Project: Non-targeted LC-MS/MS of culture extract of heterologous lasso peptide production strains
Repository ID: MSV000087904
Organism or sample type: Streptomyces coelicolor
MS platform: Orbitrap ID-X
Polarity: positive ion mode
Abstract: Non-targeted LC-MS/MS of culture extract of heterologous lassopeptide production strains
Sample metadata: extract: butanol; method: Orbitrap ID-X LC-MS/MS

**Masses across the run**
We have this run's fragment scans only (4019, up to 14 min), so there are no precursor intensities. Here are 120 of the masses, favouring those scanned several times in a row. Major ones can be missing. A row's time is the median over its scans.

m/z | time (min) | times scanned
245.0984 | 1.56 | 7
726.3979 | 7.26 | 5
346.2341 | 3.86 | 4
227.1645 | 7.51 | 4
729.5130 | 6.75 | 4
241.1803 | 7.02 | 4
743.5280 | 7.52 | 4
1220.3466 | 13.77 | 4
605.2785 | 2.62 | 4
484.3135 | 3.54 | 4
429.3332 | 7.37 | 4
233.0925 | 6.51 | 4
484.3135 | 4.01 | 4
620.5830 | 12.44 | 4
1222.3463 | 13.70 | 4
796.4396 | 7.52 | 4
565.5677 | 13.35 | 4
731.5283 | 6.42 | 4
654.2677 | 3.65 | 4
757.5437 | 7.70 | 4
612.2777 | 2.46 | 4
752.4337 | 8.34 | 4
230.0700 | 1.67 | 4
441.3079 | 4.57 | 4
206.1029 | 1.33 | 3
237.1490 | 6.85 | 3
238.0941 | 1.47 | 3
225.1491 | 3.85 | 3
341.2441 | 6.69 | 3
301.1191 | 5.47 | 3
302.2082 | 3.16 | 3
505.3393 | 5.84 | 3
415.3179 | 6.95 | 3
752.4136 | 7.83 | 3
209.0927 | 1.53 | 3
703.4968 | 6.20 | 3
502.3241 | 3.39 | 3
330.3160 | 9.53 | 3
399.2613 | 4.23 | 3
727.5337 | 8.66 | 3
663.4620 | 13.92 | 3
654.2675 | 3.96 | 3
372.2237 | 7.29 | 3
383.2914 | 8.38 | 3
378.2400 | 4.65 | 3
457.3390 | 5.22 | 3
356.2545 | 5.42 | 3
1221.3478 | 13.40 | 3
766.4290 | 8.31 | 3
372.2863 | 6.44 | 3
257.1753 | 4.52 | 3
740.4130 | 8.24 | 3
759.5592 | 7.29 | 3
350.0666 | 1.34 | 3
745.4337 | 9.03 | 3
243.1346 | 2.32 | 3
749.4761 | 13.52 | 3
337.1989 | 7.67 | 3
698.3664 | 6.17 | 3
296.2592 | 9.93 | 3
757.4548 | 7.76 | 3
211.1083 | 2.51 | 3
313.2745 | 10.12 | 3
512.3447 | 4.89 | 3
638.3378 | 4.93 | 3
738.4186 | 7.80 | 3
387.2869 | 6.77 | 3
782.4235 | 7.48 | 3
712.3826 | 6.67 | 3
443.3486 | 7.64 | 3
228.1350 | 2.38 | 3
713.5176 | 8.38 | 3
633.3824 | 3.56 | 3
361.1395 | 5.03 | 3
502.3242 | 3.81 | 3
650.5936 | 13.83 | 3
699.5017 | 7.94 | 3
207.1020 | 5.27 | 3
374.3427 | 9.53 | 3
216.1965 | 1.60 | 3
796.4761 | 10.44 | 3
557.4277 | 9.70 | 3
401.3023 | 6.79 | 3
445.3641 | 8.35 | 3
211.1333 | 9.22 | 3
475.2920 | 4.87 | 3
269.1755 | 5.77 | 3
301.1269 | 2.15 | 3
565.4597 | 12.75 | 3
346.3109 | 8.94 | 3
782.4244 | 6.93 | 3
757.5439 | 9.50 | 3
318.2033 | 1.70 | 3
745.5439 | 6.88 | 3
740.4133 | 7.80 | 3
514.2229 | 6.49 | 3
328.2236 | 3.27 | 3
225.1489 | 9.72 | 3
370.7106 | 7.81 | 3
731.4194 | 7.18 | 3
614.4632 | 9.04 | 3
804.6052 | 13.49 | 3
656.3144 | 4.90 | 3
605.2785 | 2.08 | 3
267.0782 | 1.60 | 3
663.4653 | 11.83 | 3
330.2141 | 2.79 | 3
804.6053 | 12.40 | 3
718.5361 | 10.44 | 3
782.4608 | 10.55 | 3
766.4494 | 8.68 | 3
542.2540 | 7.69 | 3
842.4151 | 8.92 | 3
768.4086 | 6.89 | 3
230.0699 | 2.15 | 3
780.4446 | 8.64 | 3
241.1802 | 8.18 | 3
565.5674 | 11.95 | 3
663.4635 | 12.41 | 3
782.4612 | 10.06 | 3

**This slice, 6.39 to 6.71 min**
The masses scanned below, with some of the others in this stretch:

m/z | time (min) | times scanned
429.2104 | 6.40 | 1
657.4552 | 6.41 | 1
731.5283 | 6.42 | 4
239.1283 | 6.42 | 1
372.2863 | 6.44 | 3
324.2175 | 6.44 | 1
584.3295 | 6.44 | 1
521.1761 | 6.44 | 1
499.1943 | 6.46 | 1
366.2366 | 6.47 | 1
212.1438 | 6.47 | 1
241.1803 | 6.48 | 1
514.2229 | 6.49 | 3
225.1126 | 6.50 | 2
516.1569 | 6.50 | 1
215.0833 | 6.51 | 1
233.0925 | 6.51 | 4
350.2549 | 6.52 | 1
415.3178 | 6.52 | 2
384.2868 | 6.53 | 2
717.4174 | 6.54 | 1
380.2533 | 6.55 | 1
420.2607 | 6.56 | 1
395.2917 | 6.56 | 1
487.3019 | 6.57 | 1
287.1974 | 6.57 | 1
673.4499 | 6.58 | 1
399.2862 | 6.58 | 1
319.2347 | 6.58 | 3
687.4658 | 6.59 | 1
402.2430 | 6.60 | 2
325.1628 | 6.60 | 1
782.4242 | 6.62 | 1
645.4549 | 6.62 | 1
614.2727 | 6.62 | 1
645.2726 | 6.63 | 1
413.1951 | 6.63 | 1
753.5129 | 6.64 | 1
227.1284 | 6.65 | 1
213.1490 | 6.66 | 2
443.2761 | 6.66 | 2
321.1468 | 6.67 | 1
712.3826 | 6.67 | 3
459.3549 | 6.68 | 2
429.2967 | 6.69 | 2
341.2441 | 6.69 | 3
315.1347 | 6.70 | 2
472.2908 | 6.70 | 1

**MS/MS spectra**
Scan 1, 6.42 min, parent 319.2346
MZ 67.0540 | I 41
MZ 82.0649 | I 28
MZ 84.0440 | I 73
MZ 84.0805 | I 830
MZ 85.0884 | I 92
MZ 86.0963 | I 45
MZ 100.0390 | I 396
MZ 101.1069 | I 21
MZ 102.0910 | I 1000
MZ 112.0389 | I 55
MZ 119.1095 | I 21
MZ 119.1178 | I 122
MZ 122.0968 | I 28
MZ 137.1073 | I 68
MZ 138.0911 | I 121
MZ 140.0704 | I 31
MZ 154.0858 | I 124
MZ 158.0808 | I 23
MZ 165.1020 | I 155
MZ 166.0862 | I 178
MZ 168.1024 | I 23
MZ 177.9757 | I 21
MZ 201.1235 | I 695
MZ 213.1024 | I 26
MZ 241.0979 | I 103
Likely formula C14H30N4O4 ([M+H]+, ion C14H31N4O4+).
Fragment ions:
- 67.0540 C5H7+
- 84.0440 C4H6NO+
- 84.0805 C5H10N+
- 86.0963 C5H12N+
- 100.0390 C4H6NO2+
- 102.0910 C5H12NO+
- 112.0389 C5H6NO2+
- 119.1178 C5H15N2O+
- 137.1073 C8H13N2+
- 138.0911 C8H12NO+
- 154.0858 C8H12NO2+
- 165.1020 C9H13N2O+
- 166.0862 C9H12NO2+
- 201.1235 C9H17N2O3+
Chance of each structure for C14H30N4O4 [M+H]+:
- NCCCCCN(O)C(=O)CCC(=O)NCCCCCNO (in silico) 0.17
- NCCCCCN(O)C(=O)CCC(=O)N(O)CCCCCN (in silico) 0.04
- something else 0.79

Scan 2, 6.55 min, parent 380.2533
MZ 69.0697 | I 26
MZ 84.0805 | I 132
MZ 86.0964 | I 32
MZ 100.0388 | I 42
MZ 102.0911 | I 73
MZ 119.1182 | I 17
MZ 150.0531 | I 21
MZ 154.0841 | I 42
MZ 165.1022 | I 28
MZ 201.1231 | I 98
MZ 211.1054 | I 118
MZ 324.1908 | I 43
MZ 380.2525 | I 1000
Tentative composition C18H35N3NaO4+. This ion alone may not settle the call.
Fragment ions:
- 69.0697 C5H9+
- 84.0805 C5H10N+
- 86.0964 C5H12N+
- 100.0388 C4H6NO2+
- 102.0911 C5H12NO+
- 119.1182 C5H15N2O+
- 150.0531 C6H9NNaO2+
- 154.0841 C6H13NNaO2+
- 165.1022 C9H13N2O+
- 201.1231 C9H17N2O3+
- 211.1054 C8H16N2NaO3+
- 324.1908 C14H27N3NaO4+ (C4H8 lost)
- 380.2525 C18H35N3NaO4+ precursor

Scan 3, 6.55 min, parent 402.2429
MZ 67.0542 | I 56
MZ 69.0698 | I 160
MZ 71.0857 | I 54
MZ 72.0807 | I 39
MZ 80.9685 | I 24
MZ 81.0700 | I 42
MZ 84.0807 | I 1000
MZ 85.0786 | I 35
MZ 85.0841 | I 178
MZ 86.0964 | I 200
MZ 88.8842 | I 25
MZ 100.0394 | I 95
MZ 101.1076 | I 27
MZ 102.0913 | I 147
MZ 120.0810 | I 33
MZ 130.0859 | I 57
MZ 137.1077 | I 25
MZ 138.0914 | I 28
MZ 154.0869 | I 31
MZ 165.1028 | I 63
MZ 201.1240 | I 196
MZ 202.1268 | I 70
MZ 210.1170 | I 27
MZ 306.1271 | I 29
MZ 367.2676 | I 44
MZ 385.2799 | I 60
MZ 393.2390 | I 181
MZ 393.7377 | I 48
Ranked ion formulas (unconfirmed): C19H36N3O4S+, score 0.25; C27H32NO2+, score 0.19. Fragments with one fitting formula: 165.1028 C9H13N2O+, 102.0913 C5H12NO+, 100.0394 C4H6NO2+, 86.0964 C5H12N+, 84.0807 C5H10N+, 71.0857 C5H11+, 69.0698 C5H9+, 67.0542 C5H7+. Possible markers: 86.0964 (leucine or isoleucine immonium), 84.0807 (lysine or pipecolate immonium).

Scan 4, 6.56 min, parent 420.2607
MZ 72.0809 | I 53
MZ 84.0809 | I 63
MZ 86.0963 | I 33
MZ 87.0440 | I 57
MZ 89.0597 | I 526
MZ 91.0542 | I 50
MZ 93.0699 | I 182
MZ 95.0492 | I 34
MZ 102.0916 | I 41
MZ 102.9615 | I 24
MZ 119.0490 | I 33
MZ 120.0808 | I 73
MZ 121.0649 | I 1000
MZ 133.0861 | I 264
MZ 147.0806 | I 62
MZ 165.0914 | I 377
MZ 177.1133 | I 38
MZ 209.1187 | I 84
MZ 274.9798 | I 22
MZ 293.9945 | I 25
[M+NH4]+ of C20H34O8, probably OCCOCCOCCOCCOCCOCCOCCOc1ccccc1.
Fragment ions:
- 87.0440 C4H7O2+
- 89.0597 C4H9O2+
- 91.0542 C7H7+
- 93.0699 C7H9+
- 121.0649 C8H9O+
- 133.0861 C6H13O3+
- 147.0806 C10H11O+
- 165.0914 C10H13O2+
Chance of each structure for C20H34O8 [M+NH4]+:
- OCCOCCOCCOCCOCCOCCOCCOc1ccccc1 0.78
- something else 0.22

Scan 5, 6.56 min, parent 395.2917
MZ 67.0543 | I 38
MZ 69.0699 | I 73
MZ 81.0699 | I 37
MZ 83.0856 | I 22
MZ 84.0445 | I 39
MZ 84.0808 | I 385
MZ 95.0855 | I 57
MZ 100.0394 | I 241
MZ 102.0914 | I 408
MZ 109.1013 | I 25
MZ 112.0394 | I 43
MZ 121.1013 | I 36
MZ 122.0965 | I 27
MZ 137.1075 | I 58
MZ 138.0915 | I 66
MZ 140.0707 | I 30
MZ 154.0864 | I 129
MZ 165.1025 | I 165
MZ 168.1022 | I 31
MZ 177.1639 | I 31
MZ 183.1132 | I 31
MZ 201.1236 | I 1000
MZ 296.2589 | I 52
Tentative composition C22H39N2O4+.
Fragment ions:
- 69.0699 C5H9+
- 84.0808 C5H10N+
- 95.0855 C7H11+
- 100.0394 C4H6NO2+
- 102.0914 C5H12NO+
- 112.0394 C5H6NO2+
- 137.1075 C8H13N2+
- 138.0915 C8H12NO+
- 154.0864 C8H12NO2+
- 165.1025 C9H13N2O+
- 201.1236 C9H17N2O3+
- 296.2589 C18H34NO2+ (C4H5NO2 lost)

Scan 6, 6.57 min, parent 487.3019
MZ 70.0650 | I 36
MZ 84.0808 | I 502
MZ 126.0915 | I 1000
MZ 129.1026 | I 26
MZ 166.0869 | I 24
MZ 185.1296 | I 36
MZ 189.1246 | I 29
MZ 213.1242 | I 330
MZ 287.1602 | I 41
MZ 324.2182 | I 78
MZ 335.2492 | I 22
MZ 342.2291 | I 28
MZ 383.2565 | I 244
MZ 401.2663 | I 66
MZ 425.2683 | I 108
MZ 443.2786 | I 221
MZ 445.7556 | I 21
Fragments with one fitting formula: 126.0915 C7H12NO+, 84.0808 C5H10N+. Possible markers: 84.0808 (lysine or pipecolate immonium).

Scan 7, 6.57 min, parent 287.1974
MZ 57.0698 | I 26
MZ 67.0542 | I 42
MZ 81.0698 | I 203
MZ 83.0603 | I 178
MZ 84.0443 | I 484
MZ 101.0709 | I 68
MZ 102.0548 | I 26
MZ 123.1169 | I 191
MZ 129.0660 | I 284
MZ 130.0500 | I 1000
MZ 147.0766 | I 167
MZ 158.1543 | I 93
Likely formula C14H26N2O4 ([M+H]+, ion C14H27N2O4+). Likely class: Carboxylic acids and derivatives.
Fragment ions:
- 67.0542 C5H7+
- 81.0698 C6H9+
- 83.0603 C4H7N2+
- 84.0443 C4H6NO+
- 101.0709 C4H9N2O+
- 123.1169 C9H15+
- 129.0660 C5H9N2O2+
- 130.0500 C5H8NO3+
- 147.0766 C5H11N2O3+
- 158.1543 C9H20NO+

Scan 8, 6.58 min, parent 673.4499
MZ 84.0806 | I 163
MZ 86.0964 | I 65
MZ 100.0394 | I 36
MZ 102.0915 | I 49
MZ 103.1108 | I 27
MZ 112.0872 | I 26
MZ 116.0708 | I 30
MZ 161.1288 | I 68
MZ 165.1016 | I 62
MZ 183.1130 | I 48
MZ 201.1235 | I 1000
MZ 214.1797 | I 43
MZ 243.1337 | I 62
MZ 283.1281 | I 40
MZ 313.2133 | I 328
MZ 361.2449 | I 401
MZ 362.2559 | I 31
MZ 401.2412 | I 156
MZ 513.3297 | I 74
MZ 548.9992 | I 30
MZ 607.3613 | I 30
Tentative composition C32H61N6O9+.
Fragment ions:
- 84.0806 C5H10N+
- 86.0964 C5H12N+
- 102.0915 C5H12NO+
- 161.1288 C7H17N2O2+
- 165.1016 C9H13N2O+
- 183.1130 C9H15N2O2+
- 201.1235 C9H17N2O3+
- 214.1797 C12H24NO2+
- 243.1337 C11H19N2O4+
- 283.1281 C13H19N2O5+
- 361.2449 C16H33N4O5+
- 513.3297 C25H45N4O7+

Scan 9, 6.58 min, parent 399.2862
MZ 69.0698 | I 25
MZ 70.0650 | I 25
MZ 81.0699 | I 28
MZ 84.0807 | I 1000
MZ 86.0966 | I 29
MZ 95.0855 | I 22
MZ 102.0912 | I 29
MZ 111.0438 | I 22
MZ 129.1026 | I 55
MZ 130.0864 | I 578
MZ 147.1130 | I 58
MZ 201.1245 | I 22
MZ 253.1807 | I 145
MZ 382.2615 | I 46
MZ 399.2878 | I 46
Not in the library, but it fragments like FA 14:1 amide of lysine offset by +43.9898 = +CO2. So [M+H]+ of C21H38N2O5. Probably a carboxyl group added; the site is not known. The formula is firmer than the structure.
Fragment ions:
- 69.0698 C5H9+
- 81.0699 C6H9+
- 84.0807 C5H10N+
- 95.0855 C7H11+
- 111.0438 C6H7O2+
- 129.1026 C6H13N2O+
- 130.0864 C6H12NO2+
- 147.1130 C6H15N2O2+
- 399.2878 C21H39N2O5+ precursor

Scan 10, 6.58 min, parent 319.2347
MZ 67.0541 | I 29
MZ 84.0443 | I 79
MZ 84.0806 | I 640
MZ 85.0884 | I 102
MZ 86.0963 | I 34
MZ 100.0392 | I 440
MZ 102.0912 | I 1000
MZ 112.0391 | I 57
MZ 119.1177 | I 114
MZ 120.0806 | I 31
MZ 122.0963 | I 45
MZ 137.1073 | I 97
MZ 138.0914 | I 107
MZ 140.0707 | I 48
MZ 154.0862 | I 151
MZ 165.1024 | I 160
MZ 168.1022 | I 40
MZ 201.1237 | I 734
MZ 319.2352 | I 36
Likely formula C14H30N4O4 ([M+H]+, ion C14H31N4O4+).
Fragment ions:
- 84.0443 C4H6NO+
- 84.0806 C5H10N+
- 100.0392 C4H6NO2+
- 102.0912 C5H12NO+
- 112.0391 C5H6NO2+
- 119.1177 C5H15N2O+
- 122.0963 C8H12N+
- 137.1073 C8H13N2+
- 138.0914 C8H12NO+
- 140.0707 C7H10NO2+
- 154.0862 C8H12NO2+
- 165.1024 C9H13N2O+
- 168.1022 C9H14NO2+
- 201.1237 C9H17N2O3+
- 319.2352 C14H31N4O4+ precursor
Chance of each structure for C14H30N4O4 [M+H]+:
- NCCCCCN(O)C(=O)CCC(=O)NCCCCCNO (in silico) 0.17
- NCCCCCN(O)C(=O)CCC(=O)N(O)CCCCCN (in silico) 0.04
- something else 0.79

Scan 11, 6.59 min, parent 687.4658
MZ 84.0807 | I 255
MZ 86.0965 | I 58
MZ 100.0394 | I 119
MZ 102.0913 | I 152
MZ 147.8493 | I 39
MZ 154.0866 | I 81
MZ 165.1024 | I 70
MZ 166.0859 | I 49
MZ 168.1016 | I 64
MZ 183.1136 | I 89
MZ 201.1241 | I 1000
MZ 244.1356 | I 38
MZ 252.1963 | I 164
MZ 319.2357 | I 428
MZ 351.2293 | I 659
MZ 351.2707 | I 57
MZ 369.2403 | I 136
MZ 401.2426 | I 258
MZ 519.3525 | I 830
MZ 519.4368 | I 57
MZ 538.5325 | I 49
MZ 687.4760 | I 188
Ranked ion formulas (unconfirmed): C33H63N6O9+, score 0.18. Fragments with one fitting formula: 165.1024 C9H13N2O+, 154.0866 C8H12NO2+, 102.0913 C5H12NO+, 100.0394 C4H6NO2+, 86.0965 C5H12N+, 84.0807 C5H10N+. Possible markers: 84.0807 (lysine or pipecolate immonium).

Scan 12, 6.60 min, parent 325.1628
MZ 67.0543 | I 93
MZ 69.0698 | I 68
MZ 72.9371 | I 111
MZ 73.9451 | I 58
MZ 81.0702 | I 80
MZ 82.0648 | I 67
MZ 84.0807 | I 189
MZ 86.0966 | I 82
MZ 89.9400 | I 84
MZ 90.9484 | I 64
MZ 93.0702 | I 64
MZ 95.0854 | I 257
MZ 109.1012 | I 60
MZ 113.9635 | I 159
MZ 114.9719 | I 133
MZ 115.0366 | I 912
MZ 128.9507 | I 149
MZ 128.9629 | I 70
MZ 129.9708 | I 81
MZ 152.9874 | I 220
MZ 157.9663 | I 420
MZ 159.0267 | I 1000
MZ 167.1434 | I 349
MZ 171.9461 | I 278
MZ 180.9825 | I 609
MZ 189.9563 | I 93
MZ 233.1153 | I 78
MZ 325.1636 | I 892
Fragments with one fitting formula: 167.1434 C11H19O+, 109.1012 C8H13+, 95.0854 C7H11+, 93.0702 C7H9+, 86.0966 C5H12N+, 84.0807 C5H10N+, 82.0648 C5H8N+, 81.0702 C6H9+, 69.0698 C5H9+, 67.0543 C5H7+. Possible markers: 84.0807 (lysine or pipecolate immonium).

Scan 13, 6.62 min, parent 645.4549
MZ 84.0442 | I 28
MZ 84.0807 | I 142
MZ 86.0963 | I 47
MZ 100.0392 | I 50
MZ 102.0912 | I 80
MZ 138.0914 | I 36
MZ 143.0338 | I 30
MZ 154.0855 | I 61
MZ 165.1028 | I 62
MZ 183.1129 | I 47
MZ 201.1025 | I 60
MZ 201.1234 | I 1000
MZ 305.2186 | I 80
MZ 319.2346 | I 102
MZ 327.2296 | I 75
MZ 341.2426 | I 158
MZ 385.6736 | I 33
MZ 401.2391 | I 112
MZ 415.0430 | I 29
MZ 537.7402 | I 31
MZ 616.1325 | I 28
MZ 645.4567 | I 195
Likely formula C31H60N6O8 ([M+H]+, ion C31H61N6O8+).
Fragment ions:
- 84.0807 C5H10N+
- 86.0963 C5H12N+
- 100.0392 C4H6NO2+
- 102.0912 C5H12NO+
- 154.0855 C8H12NO2+
- 165.1028 C9H13N2O+
- 183.1129 C9H15N2O2+
- 201.1025 C12H13N2O+
- 201.1234 C9H17N2O3+
- 305.2186 C13H29N4O4+
- 319.2346 C14H31N4O4+
- 327.2296 C18H27N6+
- 401.2391 C18H33N4O6+
- 645.4567 C31H61N6O8+ precursor
Chance of each structure for C31H60N6O8 [M+H]+:
- CC(C)CCCCC(=O)N(O)CCCCCNC(=O)CCC(=O)N(O)CCCCCNC(=O)CCC(=O)N(O)CCCCCN (in silico) 0.15
- something else 0.85

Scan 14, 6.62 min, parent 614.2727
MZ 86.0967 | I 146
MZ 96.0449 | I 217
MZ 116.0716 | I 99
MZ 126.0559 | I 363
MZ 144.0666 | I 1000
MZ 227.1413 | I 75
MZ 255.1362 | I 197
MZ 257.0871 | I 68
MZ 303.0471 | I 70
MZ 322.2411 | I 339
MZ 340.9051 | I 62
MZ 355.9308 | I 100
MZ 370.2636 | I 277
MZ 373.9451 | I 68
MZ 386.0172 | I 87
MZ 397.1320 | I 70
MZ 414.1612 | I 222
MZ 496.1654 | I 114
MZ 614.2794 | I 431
Fragments with one fitting formula: 96.0449 C5H6NO+, 86.0967 C5H12N+.

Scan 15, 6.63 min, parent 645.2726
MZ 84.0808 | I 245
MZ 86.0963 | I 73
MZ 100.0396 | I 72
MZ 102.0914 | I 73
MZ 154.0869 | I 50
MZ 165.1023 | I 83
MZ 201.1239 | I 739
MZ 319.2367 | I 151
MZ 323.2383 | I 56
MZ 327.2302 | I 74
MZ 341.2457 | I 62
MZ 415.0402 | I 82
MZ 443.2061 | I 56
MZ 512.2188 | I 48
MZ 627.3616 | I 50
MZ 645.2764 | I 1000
Fragments with one fitting formula: 165.1023 C9H13N2O+, 154.0869 C8H12NO2+, 102.0914 C5H12NO+, 100.0396 C4H6NO2+, 86.0963 C5H12N+, 84.0808 C5H10N+. Possible markers: 84.0808 (lysine or pipecolate immonium).

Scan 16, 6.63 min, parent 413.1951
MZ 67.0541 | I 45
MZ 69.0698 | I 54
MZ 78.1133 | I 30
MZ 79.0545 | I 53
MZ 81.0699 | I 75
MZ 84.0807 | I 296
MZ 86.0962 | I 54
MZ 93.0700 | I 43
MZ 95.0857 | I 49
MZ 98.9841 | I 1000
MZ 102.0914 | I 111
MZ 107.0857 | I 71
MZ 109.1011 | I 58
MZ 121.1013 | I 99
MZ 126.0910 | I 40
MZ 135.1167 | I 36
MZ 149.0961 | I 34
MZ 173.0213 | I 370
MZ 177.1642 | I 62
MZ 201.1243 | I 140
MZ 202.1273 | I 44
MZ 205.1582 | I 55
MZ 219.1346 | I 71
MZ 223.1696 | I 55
Fragments with one fitting formula: 121.1013 C9H13+, 109.1011 C8H13+, 107.0857 C8H11+, 102.0914 C5H12NO+, 86.0962 C5H12N+, 84.0807 C5H10N+, 81.0699 C6H9+, 79.0545 C6H7+, 69.0698 C5H9+. Possible markers: 84.0807 (lysine or pipecolate immonium).

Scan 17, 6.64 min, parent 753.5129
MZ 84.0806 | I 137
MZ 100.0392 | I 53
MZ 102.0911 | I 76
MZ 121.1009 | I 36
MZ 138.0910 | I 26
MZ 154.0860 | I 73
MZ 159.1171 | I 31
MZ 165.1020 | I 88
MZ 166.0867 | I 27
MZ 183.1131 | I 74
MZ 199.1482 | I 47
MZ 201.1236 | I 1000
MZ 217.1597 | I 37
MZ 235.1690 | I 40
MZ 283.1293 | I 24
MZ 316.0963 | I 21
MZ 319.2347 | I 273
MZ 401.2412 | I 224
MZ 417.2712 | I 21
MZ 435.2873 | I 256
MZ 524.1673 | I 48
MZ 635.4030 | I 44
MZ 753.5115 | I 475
Fragments with one fitting formula: 100.0392 C4H6NO2+, 84.0806 C5H10N+.

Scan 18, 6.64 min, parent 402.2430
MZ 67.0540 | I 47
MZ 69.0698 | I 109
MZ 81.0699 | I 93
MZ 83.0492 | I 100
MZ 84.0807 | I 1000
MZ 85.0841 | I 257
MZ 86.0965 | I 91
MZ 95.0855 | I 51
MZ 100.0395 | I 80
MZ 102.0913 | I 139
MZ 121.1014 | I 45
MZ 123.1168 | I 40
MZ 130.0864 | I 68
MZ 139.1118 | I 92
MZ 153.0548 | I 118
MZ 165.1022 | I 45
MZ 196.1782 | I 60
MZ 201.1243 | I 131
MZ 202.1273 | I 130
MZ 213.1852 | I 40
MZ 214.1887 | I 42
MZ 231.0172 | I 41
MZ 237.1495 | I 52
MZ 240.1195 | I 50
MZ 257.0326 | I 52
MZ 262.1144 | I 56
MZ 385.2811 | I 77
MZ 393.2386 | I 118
Ranked ion formulas (unconfirmed): C19H36N3O4S+, score 0.09. Fragments with one fitting formula: 153.0548 C8H9O3+, 139.1118 C9H15O+, 130.0864 C6H12NO2+, 102.0913 C5H12NO+, 100.0395 C4H6NO2+, 95.0855 C7H11+, 86.0965 C5H12N+, 84.0807 C5H10N+, 83.0492 C5H7O+, 81.0699 C6H9+, 69.0698 C5H9+. Possible markers: 84.0807 (lysine or pipecolate immonium).

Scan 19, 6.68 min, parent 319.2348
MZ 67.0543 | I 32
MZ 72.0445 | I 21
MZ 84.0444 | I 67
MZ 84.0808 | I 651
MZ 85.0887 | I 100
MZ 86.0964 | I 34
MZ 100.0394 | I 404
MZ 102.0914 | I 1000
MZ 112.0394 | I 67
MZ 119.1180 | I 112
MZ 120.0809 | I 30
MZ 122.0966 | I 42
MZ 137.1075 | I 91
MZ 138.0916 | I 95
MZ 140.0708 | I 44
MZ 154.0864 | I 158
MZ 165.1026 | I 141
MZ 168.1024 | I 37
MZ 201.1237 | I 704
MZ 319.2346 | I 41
Likely formula C14H30N4O4 ([M+H]+, ion C14H31N4O4+).
Fragment ions:
- 84.0444 C4H6NO+
- 84.0808 C5H10N+
- 100.0394 C4H6NO2+
- 102.0914 C5H12NO+
- 112.0394 C5H6NO2+
- 119.1180 C5H15N2O+
- 122.0966 C8H12N+
- 137.1075 C8H13N2+
- 138.0916 C8H12NO+
- 140.0708 C7H10NO2+
- 154.0864 C8H12NO2+
- 165.1026 C9H13N2O+
- 201.1237 C9H17N2O3+
- 319.2346 C14H31N4O4+ precursor
Chance of each structure for C14H30N4O4 [M+H]+:
- NCCCCCN(O)C(=O)CCC(=O)NCCCCCNO (in silico) 0.17
- NCCCCCN(O)C(=O)CCC(=O)N(O)CCCCCN (in silico) 0.04
- something else 0.79

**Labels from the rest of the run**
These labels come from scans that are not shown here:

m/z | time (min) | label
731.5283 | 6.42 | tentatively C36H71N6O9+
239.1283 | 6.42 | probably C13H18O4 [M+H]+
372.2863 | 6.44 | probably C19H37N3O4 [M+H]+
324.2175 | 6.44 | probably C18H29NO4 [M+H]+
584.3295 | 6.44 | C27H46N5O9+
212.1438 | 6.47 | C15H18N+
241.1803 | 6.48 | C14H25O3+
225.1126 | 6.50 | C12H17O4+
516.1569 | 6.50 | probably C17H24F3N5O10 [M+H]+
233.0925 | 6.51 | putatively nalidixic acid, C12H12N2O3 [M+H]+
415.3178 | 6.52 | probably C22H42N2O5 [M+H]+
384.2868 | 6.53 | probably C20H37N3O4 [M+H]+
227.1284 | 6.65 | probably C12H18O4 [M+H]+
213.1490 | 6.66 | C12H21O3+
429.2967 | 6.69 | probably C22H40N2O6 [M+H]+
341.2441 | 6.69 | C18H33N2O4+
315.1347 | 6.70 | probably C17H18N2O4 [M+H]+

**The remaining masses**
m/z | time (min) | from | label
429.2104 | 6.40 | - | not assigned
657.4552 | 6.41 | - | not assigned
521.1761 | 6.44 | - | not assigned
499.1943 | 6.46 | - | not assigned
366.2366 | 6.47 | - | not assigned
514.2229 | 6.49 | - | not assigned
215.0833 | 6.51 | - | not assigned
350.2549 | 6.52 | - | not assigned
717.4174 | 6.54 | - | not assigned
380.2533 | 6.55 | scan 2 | tentatively C18H35N3NaO4+
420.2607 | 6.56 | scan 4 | likely OCCOCCOCCOCCOCCOCCOCCOc1ccccc1, C20H34O8 [M+NH4]+, usually a lab contaminant
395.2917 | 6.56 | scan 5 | tentatively C22H39N2O4+
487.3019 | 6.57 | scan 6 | not assigned
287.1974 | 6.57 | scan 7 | probably C14H26N2O4 [M+H]+
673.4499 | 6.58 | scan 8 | tentatively C32H61N6O9+
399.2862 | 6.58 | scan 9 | probably C21H38N2O5 [M+H]+
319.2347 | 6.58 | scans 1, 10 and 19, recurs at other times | probably C14H30N4O4 [M+H]+ (perhaps background, or a peak's tail)
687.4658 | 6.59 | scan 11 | not assigned
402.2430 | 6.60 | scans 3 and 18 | not assigned
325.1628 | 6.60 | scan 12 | not assigned
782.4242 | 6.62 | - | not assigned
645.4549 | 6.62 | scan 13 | probably C31H60N6O8 [M+H]+
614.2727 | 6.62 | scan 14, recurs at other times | not assigned (perhaps background, or a peak's tail)
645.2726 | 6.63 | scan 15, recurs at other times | not assigned (perhaps background, or a peak's tail)
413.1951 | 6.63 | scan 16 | not assigned
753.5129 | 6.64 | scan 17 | not assigned
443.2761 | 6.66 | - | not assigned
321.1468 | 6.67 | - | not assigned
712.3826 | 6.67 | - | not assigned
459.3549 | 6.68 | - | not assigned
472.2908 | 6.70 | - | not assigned